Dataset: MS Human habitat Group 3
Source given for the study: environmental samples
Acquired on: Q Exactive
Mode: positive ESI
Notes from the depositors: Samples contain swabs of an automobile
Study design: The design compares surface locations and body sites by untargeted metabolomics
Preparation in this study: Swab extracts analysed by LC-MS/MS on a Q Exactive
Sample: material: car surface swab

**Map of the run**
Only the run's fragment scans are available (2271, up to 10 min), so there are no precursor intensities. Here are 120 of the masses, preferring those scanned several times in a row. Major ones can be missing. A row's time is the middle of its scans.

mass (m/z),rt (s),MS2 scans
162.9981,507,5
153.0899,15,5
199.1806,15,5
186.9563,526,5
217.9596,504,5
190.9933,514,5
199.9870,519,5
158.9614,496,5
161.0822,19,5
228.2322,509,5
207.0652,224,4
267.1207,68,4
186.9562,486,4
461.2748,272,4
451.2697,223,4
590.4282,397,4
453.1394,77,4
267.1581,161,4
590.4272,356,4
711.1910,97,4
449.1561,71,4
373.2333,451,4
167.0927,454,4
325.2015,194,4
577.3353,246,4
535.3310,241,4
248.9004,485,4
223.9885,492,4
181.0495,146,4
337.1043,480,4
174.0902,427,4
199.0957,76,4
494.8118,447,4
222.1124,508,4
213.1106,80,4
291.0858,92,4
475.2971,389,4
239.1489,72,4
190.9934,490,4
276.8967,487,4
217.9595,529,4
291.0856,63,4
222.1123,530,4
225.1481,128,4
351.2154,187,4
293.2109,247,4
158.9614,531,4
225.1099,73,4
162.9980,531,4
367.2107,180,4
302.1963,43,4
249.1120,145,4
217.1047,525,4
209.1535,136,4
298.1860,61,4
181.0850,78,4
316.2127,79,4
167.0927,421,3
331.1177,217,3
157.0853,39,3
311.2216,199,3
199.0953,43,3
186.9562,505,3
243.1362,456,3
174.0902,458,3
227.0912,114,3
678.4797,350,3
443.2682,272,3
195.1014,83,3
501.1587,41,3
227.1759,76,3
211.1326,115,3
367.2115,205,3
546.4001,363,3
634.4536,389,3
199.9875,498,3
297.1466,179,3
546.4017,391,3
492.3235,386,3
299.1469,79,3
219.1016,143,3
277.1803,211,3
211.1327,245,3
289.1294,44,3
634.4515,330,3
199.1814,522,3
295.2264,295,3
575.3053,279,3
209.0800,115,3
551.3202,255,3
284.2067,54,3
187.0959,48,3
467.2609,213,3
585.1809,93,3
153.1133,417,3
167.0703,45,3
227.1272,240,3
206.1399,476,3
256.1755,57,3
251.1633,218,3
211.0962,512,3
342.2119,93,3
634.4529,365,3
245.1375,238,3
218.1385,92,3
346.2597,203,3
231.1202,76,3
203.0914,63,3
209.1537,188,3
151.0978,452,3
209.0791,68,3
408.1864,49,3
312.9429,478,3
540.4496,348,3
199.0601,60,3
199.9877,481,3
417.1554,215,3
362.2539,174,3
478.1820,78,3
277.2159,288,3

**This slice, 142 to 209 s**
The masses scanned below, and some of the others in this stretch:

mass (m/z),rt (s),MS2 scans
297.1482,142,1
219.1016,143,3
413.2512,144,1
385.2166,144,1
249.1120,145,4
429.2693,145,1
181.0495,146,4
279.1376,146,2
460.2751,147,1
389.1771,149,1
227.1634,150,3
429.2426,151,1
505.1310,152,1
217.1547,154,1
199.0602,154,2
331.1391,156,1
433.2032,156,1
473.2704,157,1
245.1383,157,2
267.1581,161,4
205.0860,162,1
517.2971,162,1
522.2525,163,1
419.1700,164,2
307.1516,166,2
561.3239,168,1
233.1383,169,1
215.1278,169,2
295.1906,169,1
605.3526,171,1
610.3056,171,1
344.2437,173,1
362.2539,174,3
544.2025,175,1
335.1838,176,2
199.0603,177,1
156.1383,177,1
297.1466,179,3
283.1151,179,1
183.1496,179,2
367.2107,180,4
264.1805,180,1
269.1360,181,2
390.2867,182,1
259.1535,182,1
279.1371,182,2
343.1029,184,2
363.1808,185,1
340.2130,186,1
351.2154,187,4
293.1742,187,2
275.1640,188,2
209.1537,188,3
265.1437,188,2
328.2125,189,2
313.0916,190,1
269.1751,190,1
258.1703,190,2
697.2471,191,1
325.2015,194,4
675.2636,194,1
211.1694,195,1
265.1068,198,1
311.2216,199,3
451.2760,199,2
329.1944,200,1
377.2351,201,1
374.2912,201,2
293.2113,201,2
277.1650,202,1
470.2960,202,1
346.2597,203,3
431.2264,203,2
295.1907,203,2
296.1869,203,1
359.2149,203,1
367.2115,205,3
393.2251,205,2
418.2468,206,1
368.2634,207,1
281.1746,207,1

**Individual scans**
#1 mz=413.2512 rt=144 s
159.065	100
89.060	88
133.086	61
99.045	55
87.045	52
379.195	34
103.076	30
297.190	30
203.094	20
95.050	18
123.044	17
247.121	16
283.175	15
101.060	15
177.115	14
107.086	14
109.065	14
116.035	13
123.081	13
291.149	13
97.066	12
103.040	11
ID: By mass alone: 159.065 C7H11O4+, 123.044 C7H7O2+, 116.035 C4H6NO3+, 109.065 C7H9O+, 107.086 C8H11+, 103.076 C5H11O2+, 101.060 C5H9O2+, 99.045 C5H7O2+, 95.050 C6H7O+, 89.060 C4H9O2+, 87.045 C4H7O2+.

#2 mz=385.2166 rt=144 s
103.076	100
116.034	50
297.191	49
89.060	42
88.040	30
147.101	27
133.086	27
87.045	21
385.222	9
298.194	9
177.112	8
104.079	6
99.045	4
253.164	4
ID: By mass alone: 147.101 C7H15O3+, 116.034 C4H6NO3+, 103.076 C5H11O2+, 89.060 C4H9O2+, 88.040 C3H6NO2+, 87.045 C4H7O2+.

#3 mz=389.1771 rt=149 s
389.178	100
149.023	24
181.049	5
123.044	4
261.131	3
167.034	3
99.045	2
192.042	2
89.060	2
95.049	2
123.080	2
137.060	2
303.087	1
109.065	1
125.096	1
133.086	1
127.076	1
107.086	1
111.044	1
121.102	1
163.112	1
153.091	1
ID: By mass alone: 127.076 C7H11O2+, 123.044 C7H7O2+, 121.102 C9H13+, 111.044 C6H7O2+, 109.065 C7H9O+, 107.086 C8H11+, 99.045 C5H7O2+, 95.049 C6H7O+, 89.060 C4H9O2+. Ranked ion formulas (unconfirmed): C22H29O4S+ 0.29.

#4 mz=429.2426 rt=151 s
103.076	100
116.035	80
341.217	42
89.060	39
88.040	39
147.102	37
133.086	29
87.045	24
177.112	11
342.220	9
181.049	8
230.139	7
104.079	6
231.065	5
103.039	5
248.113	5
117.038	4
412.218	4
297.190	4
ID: By mass alone: 147.102 C7H15O3+, 116.035 C4H6NO3+, 103.076 C5H11O2+, 89.060 C4H9O2+, 88.040 C3H6NO2+, 87.045 C4H7O2+.

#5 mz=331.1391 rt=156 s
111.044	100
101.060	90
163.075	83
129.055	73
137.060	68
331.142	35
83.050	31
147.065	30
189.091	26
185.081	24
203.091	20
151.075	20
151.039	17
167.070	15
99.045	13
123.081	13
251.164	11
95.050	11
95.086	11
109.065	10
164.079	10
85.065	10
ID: Ion C15H23O8+, likely [M+H]+ of C15H22O8; structure open. Confidence 0.75.
Peaks: 83.050 C5H7O+; 85.065 C5H9O+; 95.050 C6H7O+; 95.086 C7H11+; 99.045 C5H7O2+; 101.060 C5H9O2+; 109.065 C7H9O+; 111.044 C6H7O2+; 129.055 C6H9O3+; 137.060 C8H9O2+; 147.065 C6H11O4+; 151.039 C8H7O3+; 151.075 C9H11O2+; 163.075 C10H11O2+; 167.070 C9H11O3+; 185.081 C9H13O4+; 189.091 C12H13O2+; 203.091 C9H15O5+; 331.142 C15H23O8+ (precursor)

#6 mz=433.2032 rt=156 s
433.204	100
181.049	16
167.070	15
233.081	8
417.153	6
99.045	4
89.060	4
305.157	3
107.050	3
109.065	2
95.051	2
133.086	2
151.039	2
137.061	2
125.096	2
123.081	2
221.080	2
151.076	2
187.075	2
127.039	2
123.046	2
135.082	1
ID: Ion C18H34NaO10+, likely [M+Na]+ of C18H34O10; structure open. This ion alone may not settle the call. Confidence 0.84.
Peaks: 89.060 C4H9O2+; 99.045 C5H7O2+; 107.050 C7H7O+; 109.065 C7H9O+; 127.039 C6H7O3+; 151.039 C8H7O3+; 151.076 C9H11O2+; 167.070 C9H11O3+; 181.049 C9H9O4+; 187.075 C12H11O2+; 233.081 C13H13O4+; 305.157 C12H26NaO7+; 433.204 C18H34NaO10+ (precursor)

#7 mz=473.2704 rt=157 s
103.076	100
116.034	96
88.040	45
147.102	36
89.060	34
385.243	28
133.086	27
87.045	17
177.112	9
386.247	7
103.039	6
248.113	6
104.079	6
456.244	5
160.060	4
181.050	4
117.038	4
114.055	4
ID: By mass alone: 147.102 C7H15O3+, 116.034 C4H6NO3+, 103.076 C5H11O2+, 103.039 C4H7O3+, 89.060 C4H9O2+, 88.040 C3H6NO2+, 87.045 C4H7O2+. Ranked ion formulas (unconfirmed): C19H41N2O11+ 0.18.

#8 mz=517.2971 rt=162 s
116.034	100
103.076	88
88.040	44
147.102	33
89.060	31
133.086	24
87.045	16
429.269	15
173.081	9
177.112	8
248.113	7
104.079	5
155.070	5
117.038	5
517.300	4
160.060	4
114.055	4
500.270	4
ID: Tentative composition C22H41N6O8+. This spectrum alone may not be enough to confirm it. Confidence 0.54.
Peaks: 87.045 C4H7O2+; 88.040 C3H6NO2+; 89.060 C4H9O2+; 103.076 C5H11O2+; 114.055 C5H8NO2+; 116.034 C4H6NO3+; 147.102 C7H15O3+; 155.070 C8H11O3+; 160.060 C6H10NO4+; 173.081 C8H13O4+; 177.112 C8H17O4+; 248.113 C10H18NO6+; 517.300 C22H41N6O8+ (precursor)

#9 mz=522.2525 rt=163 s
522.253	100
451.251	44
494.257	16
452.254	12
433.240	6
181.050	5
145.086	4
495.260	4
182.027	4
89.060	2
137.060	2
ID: By mass alone: 145.086 C7H13O3+, 89.060 C4H9O2+.

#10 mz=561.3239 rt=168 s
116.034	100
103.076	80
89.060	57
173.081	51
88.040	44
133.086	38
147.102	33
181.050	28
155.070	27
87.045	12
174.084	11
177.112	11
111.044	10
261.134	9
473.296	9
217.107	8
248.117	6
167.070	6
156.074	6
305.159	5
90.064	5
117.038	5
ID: By mass alone: 155.070 C8H11O3+, 147.102 C7H15O3+, 116.034 C4H6NO3+, 111.044 C6H7O2+, 103.076 C5H11O2+, 89.060 C4H9O2+, 88.040 C3H6NO2+, 87.045 C4H7O2+.

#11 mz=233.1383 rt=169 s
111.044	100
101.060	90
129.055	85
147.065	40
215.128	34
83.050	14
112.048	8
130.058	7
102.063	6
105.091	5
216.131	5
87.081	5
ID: [M+H]+ of C11H20O5; best candidate, uncertain: neopentyl glycol adipate, CC(C)(CO)COC(=O)CCCCC(=O)O. Confidence 0.51.
Peaks: 83.050 C5H7O+; 87.081 C5H11O+; 101.060 C5H9O2+; 105.091 C5H13O2+; 111.044 C6H7O2+; 129.055 C6H9O3+; 147.065 C6H11O4+; 215.128 C11H19O4+
Structure candidates for C11H20O5 [M+H]+, most likely first: 0.51 neopentyl glycol adipate, CC(C)(CO)COC(=O)CCCCC(=O)O; 0.04 6-(3-hydroxypentoxy)-6-oxohexanoic acid, CCC(O)CCOC(=O)CCCCC(=O)O; 0.45 other

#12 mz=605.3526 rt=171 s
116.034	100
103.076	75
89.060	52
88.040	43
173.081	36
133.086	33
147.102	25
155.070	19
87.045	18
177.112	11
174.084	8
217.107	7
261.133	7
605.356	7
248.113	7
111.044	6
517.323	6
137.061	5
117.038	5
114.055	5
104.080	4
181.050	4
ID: By mass alone: 155.070 C8H11O3+, 147.102 C7H15O3+, 116.034 C4H6NO3+, 111.044 C6H7O2+, 103.076 C5H11O2+, 89.060 C4H9O2+, 88.040 C3H6NO2+, 87.045 C4H7O2+. Ranked ion formulas (unconfirmed): C31H49N4O8+ 0.15.

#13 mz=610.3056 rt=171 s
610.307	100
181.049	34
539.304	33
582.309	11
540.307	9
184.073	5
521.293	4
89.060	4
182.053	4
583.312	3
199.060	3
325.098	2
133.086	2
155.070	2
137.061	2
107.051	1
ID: By mass alone: 155.070 C8H11O3+, 89.060 C4H9O2+.

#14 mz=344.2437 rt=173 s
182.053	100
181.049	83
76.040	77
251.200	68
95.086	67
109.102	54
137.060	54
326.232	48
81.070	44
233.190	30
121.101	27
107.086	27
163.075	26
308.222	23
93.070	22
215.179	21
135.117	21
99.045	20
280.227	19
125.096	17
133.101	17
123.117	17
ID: Tentative composition C18H34NO5+. Confidence 0.56.
Peaks: 76.040 C2H6NO2+; 81.070 C6H9+; 93.070 C7H9+; 95.086 C7H11+; 99.045 C5H7O2+; 107.086 C8H11+; 109.102 C8H13+; 121.101 C9H13+; 123.117 C9H15+; 135.117 C10H15+; 137.060 C8H9O2+; 163.075 C10H11O2+; 181.049 C9H9O4+; 215.179 C16H23+; 233.190 C16H25O+; 251.200 C16H27O2+; 280.227 C17H30NO2+; 308.222 C18H30NO3+; 326.232 C18H32NO4+
Structure candidates for C18H33NO5 [M+H]+, most likely first: 0.13 O=C(O)CNC(=O)CCCCCCCCC(=O)CCCCCCO (in silico); 0.87 other

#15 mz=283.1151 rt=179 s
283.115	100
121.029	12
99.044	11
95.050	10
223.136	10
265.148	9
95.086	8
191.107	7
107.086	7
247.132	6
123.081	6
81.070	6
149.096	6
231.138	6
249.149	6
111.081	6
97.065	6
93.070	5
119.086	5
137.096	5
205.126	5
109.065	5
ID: Tentative composition C12H20NaO6+. This ion alone may not settle the call. Confidence 0.82.
Peaks: 81.070 C6H9+; 93.070 C7H9+; 95.050 C6H7O+; 95.086 C7H11+; 97.065 C6H9O+; 99.044 C5H7O2+; 107.086 C8H11+; 109.065 C7H9O+; 111.081 C7H11O+; 119.086 C9H11+; 121.029 C7H5O2+; 137.096 C9H13O+; 149.096 C10H13O+; 191.107 C12H15O2+; 283.115 C12H20NaO6+ (precursor)

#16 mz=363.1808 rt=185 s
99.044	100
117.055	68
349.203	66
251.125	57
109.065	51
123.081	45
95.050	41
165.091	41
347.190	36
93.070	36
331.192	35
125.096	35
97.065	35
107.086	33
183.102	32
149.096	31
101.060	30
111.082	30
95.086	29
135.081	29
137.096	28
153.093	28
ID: Tentative composition C20H27O6+. Confidence 0.75.
Peaks: 93.070 C7H9+; 95.050 C6H7O+; 95.086 C7H11+; 97.065 C6H9O+; 99.044 C5H7O2+; 101.060 C5H9O2+; 107.086 C8H11+; 109.065 C7H9O+; 117.055 C5H9O3+; 137.096 C9H13O+; 149.096 C10H13O+; 165.091 C10H13O2+; 183.102 C10H15O3+

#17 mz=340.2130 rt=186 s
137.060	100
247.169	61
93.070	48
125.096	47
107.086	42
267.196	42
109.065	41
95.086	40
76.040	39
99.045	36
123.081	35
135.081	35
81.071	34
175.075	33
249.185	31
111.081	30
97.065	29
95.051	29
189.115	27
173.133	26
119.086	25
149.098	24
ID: Tentative composition C18H30NO5+. Confidence 0.77.
Peaks: 76.040 C2H6NO2+; 81.071 C6H9+; 93.070 C7H9+; 95.086 C7H11+; 97.065 C6H9O+; 99.045 C5H7O2+; 107.086 C8H11+; 109.065 C7H9O+; 111.081 C7H11O+; 119.086 C9H11+; 137.060 C8H9O2+; 173.133 C13H17+; 175.075 C11H11O2+; 189.115 C12H15NO+•; 247.169 C16H23O2+; 249.185 C16H25O2+; 267.196 C16H27O3+

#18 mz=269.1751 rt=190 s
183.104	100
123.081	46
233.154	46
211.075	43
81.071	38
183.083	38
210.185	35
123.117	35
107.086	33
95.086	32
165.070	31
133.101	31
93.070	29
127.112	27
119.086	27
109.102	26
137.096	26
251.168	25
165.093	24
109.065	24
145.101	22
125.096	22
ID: The ion is C15H25O4+. Confidence 0.97.
Peaks: 93.070 C7H9+; 95.086 C7H11+; 107.086 C8H11+; 109.065 C7H9O+; 109.102 C8H13+; 119.086 C9H11+; 123.117 C9H15+; 127.112 C8H15O+; 137.096 C9H13O+; 145.101 C11H13+; 233.154 C15H21O2+

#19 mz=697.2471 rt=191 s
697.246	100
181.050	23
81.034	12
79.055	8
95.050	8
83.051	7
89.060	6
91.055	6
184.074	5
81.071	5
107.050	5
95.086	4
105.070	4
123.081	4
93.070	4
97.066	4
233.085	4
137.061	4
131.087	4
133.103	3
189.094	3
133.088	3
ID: [M+Na]+ of C34H42O14; a weak lead is COc1cc(CC(CO)C(CO)Cc2ccc(OC3OC(COC(=O)c4ccc(O)c(OC)c4)C(O)C(O)C3O)c(OC)c2)ccc1O or something close to it. This ion alone may not settle the call. Confidence 0.52.
Peaks: 79.055 C6H7+; 81.034 C5H5O+; 89.060 C4H9O2+; 91.055 C7H7+; 93.070 C7H9+; 95.050 C6H7O+; 95.086 C7H11+; 105.070 C8H9+; 107.050 C7H7O+; 181.050 C9H9O4+; 697.246 C34H42NaO14+ (precursor)

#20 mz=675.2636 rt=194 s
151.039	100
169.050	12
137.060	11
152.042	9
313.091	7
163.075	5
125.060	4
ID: Appears at about the same time as scan 19, and together they fit one molecule, C34H42O14, as [M+Na]+ there and [M+H]+ here. [M+H]+ of C34H42O14; a weak lead is COc1cc(CC(CO)C(CO)Cc2ccc(OC3OC(COC(=O)c4ccc(O)c(OC)c4)C(O)C(O)C3O)c(OC)c2)ccc1O or something close to it. Confidence 0.52. Class: Lignan glycosides.
Peaks: 125.060 C7H9O2+; 137.060 C8H9O2+; 151.039 C8H7O3+; 163.075 C10H11O2+; 169.050 C8H9O4+; 313.091 C14H17O8+
Structure candidates for C34H42O14 [M+H]+, most likely first: 0.41 COc1cc(CC(CO)C(CO)Cc2ccc(OC3OC(COC(=O)c4ccc(O)c(OC)c4)C(O)C(O)C3O)c(OC)c2)ccc1O; 0.59 other

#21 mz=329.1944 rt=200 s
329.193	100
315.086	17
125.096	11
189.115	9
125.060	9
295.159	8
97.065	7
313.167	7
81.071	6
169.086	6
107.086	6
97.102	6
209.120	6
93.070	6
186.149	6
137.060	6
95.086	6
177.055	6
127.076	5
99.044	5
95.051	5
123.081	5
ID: By mass alone: 127.076 C7H11O2+, 125.060 C7H9O2+, 107.086 C8H11+, 99.044 C5H7O2+, 97.102 C7H13+, 97.065 C6H9O+, 95.086 C7H11+, 93.070 C7H9+, 81.071 C6H9+.

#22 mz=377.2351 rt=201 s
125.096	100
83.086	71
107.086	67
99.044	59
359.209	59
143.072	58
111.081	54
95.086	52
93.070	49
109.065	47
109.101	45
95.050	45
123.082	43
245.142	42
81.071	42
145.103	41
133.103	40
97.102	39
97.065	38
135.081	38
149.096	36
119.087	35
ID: By mass alone: 149.096 C10H13O+, 111.081 C7H11O+, 109.101 C8H13+, 109.065 C7H9O+, 107.086 C8H11+, 99.044 C5H7O2+, 97.102 C7H13+, 97.065 C6H9O+, 95.086 C7H11+, 95.050 C6H7O+, 93.070 C7H9+, 83.086 C6H11+, 81.071 C6H9+. Ranked ion formulas (unconfirmed): C22H34ClN2O+ 0.08.

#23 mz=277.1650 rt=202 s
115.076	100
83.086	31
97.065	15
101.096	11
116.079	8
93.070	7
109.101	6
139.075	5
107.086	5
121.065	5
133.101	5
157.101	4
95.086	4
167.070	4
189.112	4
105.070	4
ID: Ion C13H25O6+, likely [M+H]+ of C13H24O6; structure open. Confidence 0.86.
Peaks: 83.086 C6H11+; 93.070 C7H9+; 95.086 C7H11+; 97.065 C6H9O+; 101.096 C6H13O+; 105.070 C8H9+; 107.086 C8H11+; 109.101 C8H13+; 115.076 C6H11O2+; 121.065 C8H9O+; 139.075 C8H11O2+; 157.101 C12H13+; 189.112 C9H17O4+

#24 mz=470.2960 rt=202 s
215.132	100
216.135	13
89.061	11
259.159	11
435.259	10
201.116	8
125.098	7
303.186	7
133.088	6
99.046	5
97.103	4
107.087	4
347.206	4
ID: The ion is C21H44NO10+. This scan alone may not settle the call. Confidence 0.95.
Peaks: 215.132 C14H17NO+•; 435.259 C21H39O9+

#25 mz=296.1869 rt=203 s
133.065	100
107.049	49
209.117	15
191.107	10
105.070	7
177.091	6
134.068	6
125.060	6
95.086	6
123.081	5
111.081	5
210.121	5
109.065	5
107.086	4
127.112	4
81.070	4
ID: Tentative composition C16H26NO4+. Confidence 0.77.
Peaks: 81.070 C6H9+; 95.086 C7H11+; 105.070 C8H9+; 107.049 C7H7O+; 107.086 C8H11+; 109.065 C7H9O+; 111.081 C7H11O+; 125.060 C7H9O2+; 127.112 C8H15O+; 133.065 C9H9O+; 177.091 C11H13O2+; 191.107 C12H15O2+; 209.117 C12H17O3+

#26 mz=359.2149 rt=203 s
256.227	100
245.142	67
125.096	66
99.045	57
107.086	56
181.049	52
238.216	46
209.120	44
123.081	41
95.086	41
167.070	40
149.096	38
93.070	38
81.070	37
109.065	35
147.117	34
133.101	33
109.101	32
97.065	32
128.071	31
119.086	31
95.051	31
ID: By mass alone: 149.096 C10H13O+, 147.117 C11H15+, 128.071 C6H10NO2+, 119.086 C9H11+, 109.101 C8H13+, 109.065 C7H9O+, 107.086 C8H11+, 99.045 C5H7O2+, 97.065 C6H9O+, 95.086 C7H11+, 93.070 C7H9+, 81.070 C6H9+.

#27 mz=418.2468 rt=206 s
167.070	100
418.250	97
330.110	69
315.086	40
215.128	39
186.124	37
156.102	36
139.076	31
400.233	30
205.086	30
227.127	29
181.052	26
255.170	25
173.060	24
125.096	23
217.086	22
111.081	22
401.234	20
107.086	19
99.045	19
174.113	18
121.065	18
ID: By mass alone: 174.113 C8H16NO3+, 156.102 C8H14NO2+, 121.065 C8H9O+, 111.081 C7H11O+, 107.086 C8H11+, 99.045 C5H7O2+.

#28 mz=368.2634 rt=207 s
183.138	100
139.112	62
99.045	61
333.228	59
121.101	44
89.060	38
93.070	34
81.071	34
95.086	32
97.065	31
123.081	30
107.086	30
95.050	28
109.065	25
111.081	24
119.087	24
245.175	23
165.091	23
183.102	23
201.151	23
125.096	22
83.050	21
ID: Tentative composition C17H38NO7+. This scan alone may not settle the call. Confidence 0.82.
Peaks: 81.071 C6H9+; 83.050 C5H7O+; 89.060 C4H9O2+; 93.070 C7H9+; 95.050 C6H7O+; 95.086 C7H11+; 97.065 C6H9O+; 99.045 C5H7O2+; 107.086 C8H11+; 109.065 C7H9O+; 111.081 C7H11O+; 121.101 C9H13+; 139.112 C9H15O+; 165.091 C10H13O2+; 183.102 C10H15O3+; 183.138 C11H19O2+; 201.151 C14H19N+•; 333.228 C17H33O6+

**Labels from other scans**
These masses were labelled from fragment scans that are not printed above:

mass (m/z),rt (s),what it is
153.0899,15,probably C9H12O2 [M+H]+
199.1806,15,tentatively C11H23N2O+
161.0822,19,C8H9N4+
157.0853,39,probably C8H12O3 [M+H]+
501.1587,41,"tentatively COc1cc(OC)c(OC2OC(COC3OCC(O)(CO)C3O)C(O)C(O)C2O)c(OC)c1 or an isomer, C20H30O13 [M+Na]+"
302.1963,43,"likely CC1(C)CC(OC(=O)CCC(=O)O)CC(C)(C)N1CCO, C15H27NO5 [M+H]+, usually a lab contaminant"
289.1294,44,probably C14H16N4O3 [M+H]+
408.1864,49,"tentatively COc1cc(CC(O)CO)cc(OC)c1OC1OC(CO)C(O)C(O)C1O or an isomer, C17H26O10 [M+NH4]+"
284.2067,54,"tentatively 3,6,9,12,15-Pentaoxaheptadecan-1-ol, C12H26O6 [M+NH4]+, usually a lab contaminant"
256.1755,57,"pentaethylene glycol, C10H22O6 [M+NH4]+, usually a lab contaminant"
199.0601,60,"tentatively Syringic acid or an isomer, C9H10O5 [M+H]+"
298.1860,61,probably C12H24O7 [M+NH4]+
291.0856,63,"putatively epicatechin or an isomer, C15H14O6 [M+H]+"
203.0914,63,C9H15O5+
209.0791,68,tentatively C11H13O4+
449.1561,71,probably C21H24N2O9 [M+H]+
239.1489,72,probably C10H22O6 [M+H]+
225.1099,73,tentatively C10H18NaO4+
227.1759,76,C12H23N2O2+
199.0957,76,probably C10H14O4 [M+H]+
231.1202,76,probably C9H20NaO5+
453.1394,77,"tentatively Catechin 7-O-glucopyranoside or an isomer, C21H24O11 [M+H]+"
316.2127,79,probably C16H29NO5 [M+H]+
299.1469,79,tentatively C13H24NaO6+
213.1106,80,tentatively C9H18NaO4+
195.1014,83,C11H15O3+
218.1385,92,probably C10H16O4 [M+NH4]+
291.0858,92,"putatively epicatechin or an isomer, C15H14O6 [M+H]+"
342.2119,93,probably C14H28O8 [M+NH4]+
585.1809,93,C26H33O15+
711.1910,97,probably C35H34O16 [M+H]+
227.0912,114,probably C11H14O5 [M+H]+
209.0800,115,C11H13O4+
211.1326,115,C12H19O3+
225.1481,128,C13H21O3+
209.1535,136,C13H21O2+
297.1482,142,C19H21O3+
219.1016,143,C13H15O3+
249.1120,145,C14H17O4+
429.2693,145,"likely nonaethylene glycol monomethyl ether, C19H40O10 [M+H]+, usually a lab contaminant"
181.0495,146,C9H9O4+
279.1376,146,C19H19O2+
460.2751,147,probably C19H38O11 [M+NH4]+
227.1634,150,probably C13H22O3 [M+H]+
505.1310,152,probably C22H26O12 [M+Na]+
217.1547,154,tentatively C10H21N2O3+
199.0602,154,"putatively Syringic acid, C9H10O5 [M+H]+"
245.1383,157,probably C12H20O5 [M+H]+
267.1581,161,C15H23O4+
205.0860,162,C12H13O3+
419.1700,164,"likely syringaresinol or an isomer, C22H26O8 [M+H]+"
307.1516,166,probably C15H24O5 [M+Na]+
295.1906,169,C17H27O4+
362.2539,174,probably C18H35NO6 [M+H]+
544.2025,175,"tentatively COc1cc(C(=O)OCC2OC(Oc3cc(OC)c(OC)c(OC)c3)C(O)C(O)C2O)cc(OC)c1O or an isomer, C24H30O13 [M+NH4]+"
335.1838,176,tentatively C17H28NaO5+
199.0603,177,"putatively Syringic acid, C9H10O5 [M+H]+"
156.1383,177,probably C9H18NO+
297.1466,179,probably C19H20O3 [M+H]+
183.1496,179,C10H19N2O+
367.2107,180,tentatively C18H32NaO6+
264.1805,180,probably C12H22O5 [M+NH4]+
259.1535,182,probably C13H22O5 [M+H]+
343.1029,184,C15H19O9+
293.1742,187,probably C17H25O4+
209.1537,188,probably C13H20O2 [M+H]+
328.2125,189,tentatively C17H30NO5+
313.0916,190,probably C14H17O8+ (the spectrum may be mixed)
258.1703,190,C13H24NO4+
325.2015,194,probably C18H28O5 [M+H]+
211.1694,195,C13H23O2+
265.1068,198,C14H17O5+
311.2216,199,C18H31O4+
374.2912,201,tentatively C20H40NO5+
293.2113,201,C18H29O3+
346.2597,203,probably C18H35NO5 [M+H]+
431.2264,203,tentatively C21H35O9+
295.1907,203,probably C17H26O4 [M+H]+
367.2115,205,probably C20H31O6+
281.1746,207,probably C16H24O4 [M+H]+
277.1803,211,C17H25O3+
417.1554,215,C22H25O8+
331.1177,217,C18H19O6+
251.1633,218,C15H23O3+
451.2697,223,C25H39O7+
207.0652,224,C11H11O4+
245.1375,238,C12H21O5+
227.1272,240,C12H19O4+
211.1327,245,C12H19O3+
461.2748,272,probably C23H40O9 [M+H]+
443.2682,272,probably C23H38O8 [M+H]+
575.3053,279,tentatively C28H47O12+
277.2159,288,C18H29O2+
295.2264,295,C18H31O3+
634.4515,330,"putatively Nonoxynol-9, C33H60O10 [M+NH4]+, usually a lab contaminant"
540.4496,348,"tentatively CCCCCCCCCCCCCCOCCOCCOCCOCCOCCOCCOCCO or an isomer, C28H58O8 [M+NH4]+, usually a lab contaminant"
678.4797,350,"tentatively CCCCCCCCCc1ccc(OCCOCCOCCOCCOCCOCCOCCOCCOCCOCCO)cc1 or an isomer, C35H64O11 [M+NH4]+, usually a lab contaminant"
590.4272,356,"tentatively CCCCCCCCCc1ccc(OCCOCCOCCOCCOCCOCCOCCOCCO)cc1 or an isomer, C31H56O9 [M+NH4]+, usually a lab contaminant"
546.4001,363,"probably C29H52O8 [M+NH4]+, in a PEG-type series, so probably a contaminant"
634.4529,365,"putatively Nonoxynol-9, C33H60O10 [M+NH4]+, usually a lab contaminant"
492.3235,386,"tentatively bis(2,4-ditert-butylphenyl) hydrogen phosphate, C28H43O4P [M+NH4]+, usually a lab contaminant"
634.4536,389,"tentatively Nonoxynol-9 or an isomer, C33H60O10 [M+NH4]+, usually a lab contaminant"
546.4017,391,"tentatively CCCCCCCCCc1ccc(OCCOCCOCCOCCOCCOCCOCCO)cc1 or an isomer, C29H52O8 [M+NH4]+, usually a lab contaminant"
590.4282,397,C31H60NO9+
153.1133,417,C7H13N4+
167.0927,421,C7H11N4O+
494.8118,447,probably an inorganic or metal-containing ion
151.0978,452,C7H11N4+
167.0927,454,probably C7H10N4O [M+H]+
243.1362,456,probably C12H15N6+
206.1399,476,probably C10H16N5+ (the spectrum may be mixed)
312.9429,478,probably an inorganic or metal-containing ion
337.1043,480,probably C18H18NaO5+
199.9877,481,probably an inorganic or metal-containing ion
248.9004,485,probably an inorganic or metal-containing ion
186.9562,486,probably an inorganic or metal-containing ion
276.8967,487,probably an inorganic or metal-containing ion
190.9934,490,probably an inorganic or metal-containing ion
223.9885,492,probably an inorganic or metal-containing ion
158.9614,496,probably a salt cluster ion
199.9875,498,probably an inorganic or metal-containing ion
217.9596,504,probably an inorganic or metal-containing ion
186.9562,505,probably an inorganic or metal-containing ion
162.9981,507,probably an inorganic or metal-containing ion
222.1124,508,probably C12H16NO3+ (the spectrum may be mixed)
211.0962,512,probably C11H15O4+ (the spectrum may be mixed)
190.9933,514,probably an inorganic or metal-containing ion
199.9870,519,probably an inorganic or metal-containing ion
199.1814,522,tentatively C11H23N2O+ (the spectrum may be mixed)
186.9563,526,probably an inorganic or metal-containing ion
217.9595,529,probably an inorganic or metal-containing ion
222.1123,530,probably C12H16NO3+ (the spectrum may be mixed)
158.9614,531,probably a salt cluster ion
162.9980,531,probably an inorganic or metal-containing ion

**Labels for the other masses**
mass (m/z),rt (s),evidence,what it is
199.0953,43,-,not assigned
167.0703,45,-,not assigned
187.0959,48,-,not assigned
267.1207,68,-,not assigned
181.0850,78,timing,probably [M+H-H2O]+ of the molecule that gives 199.0957 (C10H14O4)
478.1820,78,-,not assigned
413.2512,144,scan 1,not assigned
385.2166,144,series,"likely an ethoxylated polymer, in a series with steps of C2H4O"
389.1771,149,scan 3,not assigned
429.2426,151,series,"likely an ethoxylated polymer, in a series with steps of C2H4O"
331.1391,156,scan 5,probably C15H22O8 [M+H]+
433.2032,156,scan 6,probably C18H34O10 [M+Na]+
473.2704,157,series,"likely an ethoxylated polymer, in a series with steps of C2H4O"
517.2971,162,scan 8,tentatively C22H41N6O8+
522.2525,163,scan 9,not assigned
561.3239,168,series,"likely an ethoxylated polymer, in a series with steps of C2H4O"
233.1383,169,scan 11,"tentatively neopentyl glycol adipate, C11H20O5 [M+H]+, usually a lab contaminant"
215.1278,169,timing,"probably [M+H-H2O]+ of the molecule that gives 233.1383 (tentatively neopentyl glycol adipate), usually a lab contaminant"
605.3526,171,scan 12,not assigned
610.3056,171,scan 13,not assigned
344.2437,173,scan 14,tentatively C18H34NO5+
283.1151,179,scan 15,tentatively C12H20NaO6+
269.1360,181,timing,probably [M+Na]+ of the molecule that gives 264.1805 (C12H22O5)
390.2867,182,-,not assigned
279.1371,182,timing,probably [M+H-H2O]+ of the molecule that gives 297.1466 (C19H20O3)
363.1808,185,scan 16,tentatively C20H27O6+
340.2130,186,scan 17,tentatively C18H30NO5+
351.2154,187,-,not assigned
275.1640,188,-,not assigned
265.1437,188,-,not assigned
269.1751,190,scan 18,C15H25O4+
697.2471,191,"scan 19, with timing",probably [M+Na]+ of the molecule that gives 675.2636 (C34H42O14)
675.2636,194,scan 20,"tentatively COc1cc(CC(CO)C(CO)Cc2ccc(OC3OC(COC(=O)c4ccc(O)c(OC)c4)C(O)C(O)C3O)c(OC)c2)ccc1O or an isomer, C34H42O14 [M+H]+"
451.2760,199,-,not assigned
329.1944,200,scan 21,not assigned
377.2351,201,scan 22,not assigned
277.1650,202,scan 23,probably C13H24O6 [M+H]+
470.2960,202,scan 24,probably C21H44NO10+
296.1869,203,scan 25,tentatively C16H26NO4+
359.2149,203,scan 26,not assigned
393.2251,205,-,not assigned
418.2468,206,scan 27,not assigned
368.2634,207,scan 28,tentatively C17H38NO7+
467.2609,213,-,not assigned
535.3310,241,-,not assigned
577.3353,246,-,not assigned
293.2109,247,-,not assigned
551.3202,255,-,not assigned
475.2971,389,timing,"probably [M+H]+ of the molecule that gives 492.3235 (C28H43O4P), usually a lab contaminant"
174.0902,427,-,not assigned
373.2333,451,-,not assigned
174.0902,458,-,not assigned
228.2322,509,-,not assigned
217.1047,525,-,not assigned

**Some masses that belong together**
- At 76 s, 2 masses probably come from one molecule, C10H14O4: 199.0957 [M+H]+ and 181.0850 [M+H-H2O]+.
- At 169 s, 2 masses probably come from one molecule, tentatively neopentyl glycol adipate (C11H20O5), usually a lab contaminant: 233.1383 [M+H]+ and 215.1278 [M+H-H2O]+.
- At 179 s, 2 masses probably come from one molecule, C19H20O3: 297.1466 [M+H]+ and 279.1371 [M+H-H2O]+.
- At 180 s, 2 masses probably come from one molecule, C12H22O5: 264.1805 [M+NH4]+ and 269.1360 [M+Na]+.
- At 194 s, 2 masses probably come from one molecule, tentatively COc1cc(CC(CO)C(CO)Cc2ccc(OC3OC(COC(=O)c4ccc(O)c(OC)c4)C(O)C(O)C3O)c(OC)c2)ccc1O or an isomer (C34H42O14): 675.2636 [M+H]+ and 697.2471 [M+Na]+.
- At 386 s, 2 masses probably come from one molecule, tentatively bis(2,4-ditert-butylphenyl) hydrogen phosphate (C28H43O4P), usually a lab contaminant: 492.3235 [M+NH4]+ and 475.2971 [M+H]+.